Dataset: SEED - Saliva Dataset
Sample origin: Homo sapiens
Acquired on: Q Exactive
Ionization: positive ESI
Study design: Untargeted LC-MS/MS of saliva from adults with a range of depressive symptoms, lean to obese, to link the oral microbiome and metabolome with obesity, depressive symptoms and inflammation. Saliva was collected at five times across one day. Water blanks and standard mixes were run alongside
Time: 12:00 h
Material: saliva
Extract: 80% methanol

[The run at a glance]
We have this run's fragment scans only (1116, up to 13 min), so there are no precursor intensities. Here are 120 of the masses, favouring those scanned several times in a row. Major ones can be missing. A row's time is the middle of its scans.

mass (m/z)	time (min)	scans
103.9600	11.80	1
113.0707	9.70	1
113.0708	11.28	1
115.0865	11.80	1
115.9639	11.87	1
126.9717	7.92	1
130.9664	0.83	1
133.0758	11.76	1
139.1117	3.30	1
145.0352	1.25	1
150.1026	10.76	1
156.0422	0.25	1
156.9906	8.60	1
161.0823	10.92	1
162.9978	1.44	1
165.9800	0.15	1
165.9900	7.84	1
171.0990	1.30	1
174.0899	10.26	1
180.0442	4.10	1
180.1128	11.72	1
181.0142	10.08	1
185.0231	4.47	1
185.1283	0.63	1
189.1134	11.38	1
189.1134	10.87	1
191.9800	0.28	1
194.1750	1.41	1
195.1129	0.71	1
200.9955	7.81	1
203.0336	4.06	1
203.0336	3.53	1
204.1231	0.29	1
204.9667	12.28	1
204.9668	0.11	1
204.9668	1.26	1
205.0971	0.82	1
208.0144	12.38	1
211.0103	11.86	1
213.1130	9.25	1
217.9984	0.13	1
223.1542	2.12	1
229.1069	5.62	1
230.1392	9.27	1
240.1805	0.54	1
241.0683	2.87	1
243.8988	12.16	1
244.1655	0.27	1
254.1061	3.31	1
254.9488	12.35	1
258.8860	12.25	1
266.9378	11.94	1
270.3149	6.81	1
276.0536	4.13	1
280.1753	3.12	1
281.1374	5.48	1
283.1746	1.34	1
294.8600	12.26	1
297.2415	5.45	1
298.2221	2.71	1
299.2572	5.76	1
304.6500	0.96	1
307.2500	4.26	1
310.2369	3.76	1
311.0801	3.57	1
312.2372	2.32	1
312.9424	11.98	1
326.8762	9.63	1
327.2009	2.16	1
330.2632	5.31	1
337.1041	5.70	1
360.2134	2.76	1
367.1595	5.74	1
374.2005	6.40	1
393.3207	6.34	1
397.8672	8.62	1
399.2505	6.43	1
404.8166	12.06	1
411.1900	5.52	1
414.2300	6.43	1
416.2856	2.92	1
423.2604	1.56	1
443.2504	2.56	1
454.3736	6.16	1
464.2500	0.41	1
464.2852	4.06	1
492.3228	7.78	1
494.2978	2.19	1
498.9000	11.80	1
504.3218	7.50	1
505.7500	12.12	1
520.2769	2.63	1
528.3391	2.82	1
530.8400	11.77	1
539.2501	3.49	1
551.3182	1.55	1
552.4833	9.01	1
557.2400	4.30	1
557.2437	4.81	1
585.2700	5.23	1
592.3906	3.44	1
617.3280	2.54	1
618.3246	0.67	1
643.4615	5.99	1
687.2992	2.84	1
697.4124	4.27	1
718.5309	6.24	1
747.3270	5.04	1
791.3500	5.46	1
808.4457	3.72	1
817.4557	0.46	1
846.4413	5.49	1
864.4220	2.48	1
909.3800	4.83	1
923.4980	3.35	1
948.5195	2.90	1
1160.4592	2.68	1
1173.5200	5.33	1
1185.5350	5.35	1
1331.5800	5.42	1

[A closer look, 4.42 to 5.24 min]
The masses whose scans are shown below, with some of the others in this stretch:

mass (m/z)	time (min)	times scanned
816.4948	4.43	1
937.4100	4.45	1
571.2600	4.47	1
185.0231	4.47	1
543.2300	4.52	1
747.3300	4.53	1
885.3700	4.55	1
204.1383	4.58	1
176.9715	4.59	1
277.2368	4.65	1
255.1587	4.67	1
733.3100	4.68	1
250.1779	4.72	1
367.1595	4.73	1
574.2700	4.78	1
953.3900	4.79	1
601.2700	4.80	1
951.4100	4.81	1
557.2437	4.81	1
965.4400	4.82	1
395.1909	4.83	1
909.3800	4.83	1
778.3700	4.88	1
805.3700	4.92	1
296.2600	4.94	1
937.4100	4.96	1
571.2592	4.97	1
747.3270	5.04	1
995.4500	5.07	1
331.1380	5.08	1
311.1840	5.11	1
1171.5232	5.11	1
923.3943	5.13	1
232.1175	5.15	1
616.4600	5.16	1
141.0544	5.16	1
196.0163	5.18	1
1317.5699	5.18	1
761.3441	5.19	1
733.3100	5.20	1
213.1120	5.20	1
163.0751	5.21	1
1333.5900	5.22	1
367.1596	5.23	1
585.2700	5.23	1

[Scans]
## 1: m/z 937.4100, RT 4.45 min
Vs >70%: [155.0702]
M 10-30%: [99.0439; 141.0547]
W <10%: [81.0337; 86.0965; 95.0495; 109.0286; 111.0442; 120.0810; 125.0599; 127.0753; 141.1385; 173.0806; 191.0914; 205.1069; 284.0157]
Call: Small ions: 111.0442 C6H7O2+, 95.0495 C6H7O+, 86.0965 C5H12N+, 81.0337 C5H5O+.

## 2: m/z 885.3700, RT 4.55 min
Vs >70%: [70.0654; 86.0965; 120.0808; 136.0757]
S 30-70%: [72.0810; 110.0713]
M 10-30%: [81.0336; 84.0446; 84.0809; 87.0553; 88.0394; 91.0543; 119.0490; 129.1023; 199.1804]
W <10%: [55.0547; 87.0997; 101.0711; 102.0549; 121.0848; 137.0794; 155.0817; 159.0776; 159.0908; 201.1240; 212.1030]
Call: Small ions: 155.0817 C7H11N2O2+, 120.0808 C8H10N+, 91.0543 C7H7+, 88.0394 C3H6NO2+, 87.0553 C3H7N2O+, 86.0965 C5H12N+, 84.0809 C5H10N+, 84.0446 C4H6NO+, 72.0810 C4H10N+, 70.0654 C4H8N+, 55.0547 C4H7+.

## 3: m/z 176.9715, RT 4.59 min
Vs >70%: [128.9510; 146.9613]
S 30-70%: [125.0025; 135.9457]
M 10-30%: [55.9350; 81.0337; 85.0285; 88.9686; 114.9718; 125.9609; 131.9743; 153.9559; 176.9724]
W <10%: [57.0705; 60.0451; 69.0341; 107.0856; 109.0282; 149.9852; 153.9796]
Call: Likely inorganic or metal-containing ion. (p = 0.80)

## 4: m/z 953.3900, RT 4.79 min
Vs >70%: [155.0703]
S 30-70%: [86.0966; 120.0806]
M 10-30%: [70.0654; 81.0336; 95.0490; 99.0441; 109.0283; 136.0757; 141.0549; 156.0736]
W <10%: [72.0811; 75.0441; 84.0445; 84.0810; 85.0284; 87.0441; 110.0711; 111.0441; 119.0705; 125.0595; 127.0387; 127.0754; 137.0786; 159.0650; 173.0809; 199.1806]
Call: Small ions: 141.0549 C7H9O3+, 120.0806 C8H10N+, 119.0705 C5H11O3+, 87.0441 C4H7O2+, 86.0966 C5H12N+, 85.0284 C4H5O2+, 84.0810 C5H10N+, 84.0445 C4H6NO+, 75.0441 C3H7O2+, 72.0811 C4H10N+, 70.0654 C4H8N+.

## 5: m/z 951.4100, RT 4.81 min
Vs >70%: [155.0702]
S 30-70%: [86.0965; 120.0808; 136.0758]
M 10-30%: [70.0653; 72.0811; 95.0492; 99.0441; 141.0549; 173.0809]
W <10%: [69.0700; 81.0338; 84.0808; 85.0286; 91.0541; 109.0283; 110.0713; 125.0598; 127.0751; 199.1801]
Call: Small ions: 141.0549 C7H9O3+, 120.0808 C8H10N+, 91.0541 C7H7+, 86.0965 C5H12N+, 85.0286 C4H5O2+, 84.0808 C5H10N+, 81.0338 C5H5O+, 72.0811 C4H10N+, 70.0653 C4H8N+.

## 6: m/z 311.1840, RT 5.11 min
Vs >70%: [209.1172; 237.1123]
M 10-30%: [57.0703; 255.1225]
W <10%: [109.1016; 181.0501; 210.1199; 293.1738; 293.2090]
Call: C17H27O5+; most likely C17H26O5 as [M+H]+. No structure assigned. (p = 0.82).
Peak formulas, by exact mass: 57.0703: C4H9+; 109.1016: C8H13+; 181.0501: C9H9O4+; 209.1172: C12H17O3+; 237.1123: C13H17O4+ (loss of C4H10O); 255.1225: C13H19O5+ (loss of C4H8); 293.1738: C17H25O4+ (loss of H2O)

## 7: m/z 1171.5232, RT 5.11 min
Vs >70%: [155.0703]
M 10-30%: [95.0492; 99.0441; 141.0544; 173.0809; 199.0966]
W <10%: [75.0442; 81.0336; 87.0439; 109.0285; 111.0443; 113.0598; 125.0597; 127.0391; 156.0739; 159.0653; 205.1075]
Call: Small ions: 111.0443 C6H7O2+, 87.0439 C4H7O2+, 75.0442 C3H7O2+.

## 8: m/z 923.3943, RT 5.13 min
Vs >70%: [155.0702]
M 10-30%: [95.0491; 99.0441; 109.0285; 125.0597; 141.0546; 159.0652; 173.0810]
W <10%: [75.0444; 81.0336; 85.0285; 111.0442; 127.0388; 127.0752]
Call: Small ions: 111.0442 C6H7O2+, 85.0285 C4H5O2+, 75.0444 C3H7O2+.

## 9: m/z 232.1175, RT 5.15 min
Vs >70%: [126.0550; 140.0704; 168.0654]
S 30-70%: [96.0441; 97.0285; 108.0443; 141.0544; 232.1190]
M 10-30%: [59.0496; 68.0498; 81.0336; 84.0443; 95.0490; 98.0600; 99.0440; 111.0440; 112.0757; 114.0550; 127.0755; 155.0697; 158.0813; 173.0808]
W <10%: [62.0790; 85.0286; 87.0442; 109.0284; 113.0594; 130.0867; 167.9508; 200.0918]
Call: Ion formula probably C10H18NO5+. (p = 0.81).
Peak formulas, by exact mass: 59.0496: C3H7O+; 68.0498: C4H6N+; 81.0336: C5H5O+; 84.0443: C4H6NO+; 85.0286: C4H5O2+; 87.0442: C4H7O2+; 95.0490: C6H7O+; 96.0441: C5H6NO+; 97.0285: C5H5O2+; 98.0600: C5H8NO+; 99.0440: C5H7O2+; 108.0443: C6H6NO+; 109.0284: C6H5O2+; 111.0440: C6H7O2+; 112.0757: C6H10NO+; 113.0594: C6H9O2+; 114.0550: C5H8NO2+; 126.0550: C6H8NO2+; 127.0755: C7H11O2+; 130.0867: C6H12NO2+; 140.0704: C7H10NO2+ (loss of C3H8O3); 141.0544: C7H9O3+ (loss of C3H9NO2); 155.0697: C8H11O3+ (loss of C2H7NO2); 158.0813: C7H12NO3+ (loss of C3H6O2); 168.0654: C8H10NO3+; 173.0808: C8H13O4+ (loss of C2H5NO); 200.0918: C9H14NO4+ (loss of CH4O); 232.1190: precursor

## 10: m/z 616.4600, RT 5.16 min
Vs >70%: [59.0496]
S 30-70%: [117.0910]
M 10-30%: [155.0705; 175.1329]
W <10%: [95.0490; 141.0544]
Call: [M+NH4]+ of C30H62O11, probably PPG (10), CC(O)COC(C)COC(C)COC(C)COC(C)COC(C)COC(C)COC(C)COC(C)COC(C)CO. (p = 0.78).
Candidates for C30H62O11 [M+NH4]+, with the chance of each: PPG (10), CC(O)COC(C)COC(C)COC(C)COC(C)COC(C)COC(C)COC(C)COC(C)COC(C)CO 0.78; CC(O)COC(C)COC(C)COC(C)COC(C)COCC(C)OCC(C)OCC(C)OCC(C)OCC(C)O 0.06; not listed 0.16
Peak formulas, by exact mass: 59.0496: C3H7O+; 95.0490: C6H7O+; 117.0910: C6H13O2+; 141.0544: C7H9O3+; 155.0705: C8H11O3+; 175.1329: C9H19O3+

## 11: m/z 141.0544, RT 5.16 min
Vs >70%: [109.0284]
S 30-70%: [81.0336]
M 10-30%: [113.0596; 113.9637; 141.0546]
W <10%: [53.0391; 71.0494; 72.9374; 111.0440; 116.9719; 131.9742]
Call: C7H9O3+; most likely C7H8O3 as [M+H]+. No structure assigned. (p = 0.81).
Peak formulas, by exact mass: 53.0391: C4H5+ (loss of C3H4O3); 71.0494: C4H7O+ (loss of C3H2O2); 81.0336: C5H5O+ (loss of C2H4O2); 109.0284: C6H5O2+ (loss of CH4O); 111.0440: C6H7O2+ (loss of CH2O); 113.0596: C6H9O2+ (loss of CO); 141.0546: precursor

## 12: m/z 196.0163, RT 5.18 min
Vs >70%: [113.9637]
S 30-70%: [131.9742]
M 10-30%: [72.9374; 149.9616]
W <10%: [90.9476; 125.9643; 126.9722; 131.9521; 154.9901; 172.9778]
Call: Likely inorganic or metal-containing ion. (p = 0.80)

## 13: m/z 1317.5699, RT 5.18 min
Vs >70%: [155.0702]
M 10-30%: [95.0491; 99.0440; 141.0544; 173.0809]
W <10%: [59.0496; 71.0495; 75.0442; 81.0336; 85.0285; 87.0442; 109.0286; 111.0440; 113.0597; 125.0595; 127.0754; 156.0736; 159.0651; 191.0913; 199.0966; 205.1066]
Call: Small ions: 109.0286 C6H5O2+, 85.0285 C4H5O2+, 59.0496 C3H7O+.

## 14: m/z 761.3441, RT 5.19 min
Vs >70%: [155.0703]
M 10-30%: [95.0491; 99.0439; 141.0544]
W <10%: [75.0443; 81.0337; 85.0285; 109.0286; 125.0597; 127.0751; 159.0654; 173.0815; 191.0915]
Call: Ion formula probably C32H57O20+. Another ion of the same compound would help confirm this. (p = 0.71).
Peak formulas, by exact mass: 75.0443: C3H7O2+; 81.0337: C5H5O+; 85.0285: C4H5O2+; 95.0491: C6H7O+; 99.0439: C5H7O2+; 109.0286: C6H5O2+; 125.0597: C7H9O2+; 127.0751: C7H11O2+; 141.0544: C7H9O3+; 155.0703: C8H11O3+; 159.0654: C7H11O4+; 173.0815: C8H13O4+; 191.0915: C8H15O5+

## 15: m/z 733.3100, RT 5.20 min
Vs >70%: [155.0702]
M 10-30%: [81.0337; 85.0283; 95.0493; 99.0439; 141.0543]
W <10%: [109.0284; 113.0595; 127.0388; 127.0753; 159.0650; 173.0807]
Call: Candidate ion formulas, none certain: C30H53O20+ 0.84. Top candidate: [M+H]+ of C30H52O20. If C30H53O20+: peaks explained: 173.0807 C8H13O4+, 159.0650 C7H11O4+, 155.0702 C8H11O3+, 141.0543 C7H9O3+, 127.0753 C7H11O2+, 127.0388 C6H7O3+, 113.0595 C6H9O2+, 109.0284 C6H5O2+, 99.0439 C5H7O2+, 95.0493 C6H7O+, 85.0283 C4H5O2+, 81.0337 C5H5O+.

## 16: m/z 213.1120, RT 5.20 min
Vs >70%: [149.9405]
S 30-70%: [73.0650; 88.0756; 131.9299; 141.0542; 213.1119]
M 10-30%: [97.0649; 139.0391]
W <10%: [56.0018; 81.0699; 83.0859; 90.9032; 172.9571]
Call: Composition C11H17O4+; not identified further. A better scan would help confirm this.

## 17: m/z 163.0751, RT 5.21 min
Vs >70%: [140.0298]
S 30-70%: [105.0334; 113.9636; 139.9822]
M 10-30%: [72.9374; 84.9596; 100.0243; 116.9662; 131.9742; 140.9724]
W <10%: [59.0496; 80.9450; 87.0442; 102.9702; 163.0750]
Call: Composition C10H11O2+; not identified further. A better scan would help confirm this. Much of the strong signal is not assigned to this ion.

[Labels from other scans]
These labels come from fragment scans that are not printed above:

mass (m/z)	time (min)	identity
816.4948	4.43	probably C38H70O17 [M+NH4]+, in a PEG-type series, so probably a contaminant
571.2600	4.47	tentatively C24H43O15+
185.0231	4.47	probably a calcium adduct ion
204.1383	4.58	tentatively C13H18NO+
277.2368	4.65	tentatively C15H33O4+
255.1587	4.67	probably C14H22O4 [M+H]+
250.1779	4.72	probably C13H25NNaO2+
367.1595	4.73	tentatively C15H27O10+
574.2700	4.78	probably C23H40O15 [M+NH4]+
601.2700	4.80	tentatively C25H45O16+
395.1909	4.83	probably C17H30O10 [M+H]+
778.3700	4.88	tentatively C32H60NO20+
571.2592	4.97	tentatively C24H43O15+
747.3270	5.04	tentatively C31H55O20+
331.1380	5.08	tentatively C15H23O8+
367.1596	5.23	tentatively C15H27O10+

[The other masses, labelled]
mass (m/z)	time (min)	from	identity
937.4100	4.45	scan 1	unassigned
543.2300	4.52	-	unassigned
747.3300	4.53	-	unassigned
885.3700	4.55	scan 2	unassigned
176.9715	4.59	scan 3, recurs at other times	probably an inorganic or metal-containing ion (perhaps background, or a peak's tail)
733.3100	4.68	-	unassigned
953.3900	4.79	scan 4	unassigned
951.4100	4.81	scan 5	unassigned
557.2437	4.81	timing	probably [M+H]+ of the molecule that gives 574.2700 (C23H40O15)
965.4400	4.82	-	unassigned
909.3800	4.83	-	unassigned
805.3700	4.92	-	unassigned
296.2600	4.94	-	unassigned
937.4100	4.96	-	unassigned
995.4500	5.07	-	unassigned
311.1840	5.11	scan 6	probably C17H26O5 [M+H]+
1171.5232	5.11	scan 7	unassigned
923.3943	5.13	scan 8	unassigned
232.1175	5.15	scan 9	tentatively C10H18NO5+
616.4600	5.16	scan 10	likely PPG (10), C30H62O11 [M+NH4]+, usually a lab contaminant
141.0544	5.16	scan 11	probably C7H8O3 [M+H]+
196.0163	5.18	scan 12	probably an inorganic or metal-containing ion
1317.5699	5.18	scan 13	unassigned
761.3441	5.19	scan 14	tentatively C32H57O20+
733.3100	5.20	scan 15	unassigned
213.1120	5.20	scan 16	probably C11H17O4+
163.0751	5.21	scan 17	probably C10H11O2+ (the spectrum may be mixed)
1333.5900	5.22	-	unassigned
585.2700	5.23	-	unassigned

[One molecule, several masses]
- At 4.78 min, 2 masses probably come from one molecule, C23H40O15: 574.2700 [M+NH4]+ and 557.2437 [M+H]+.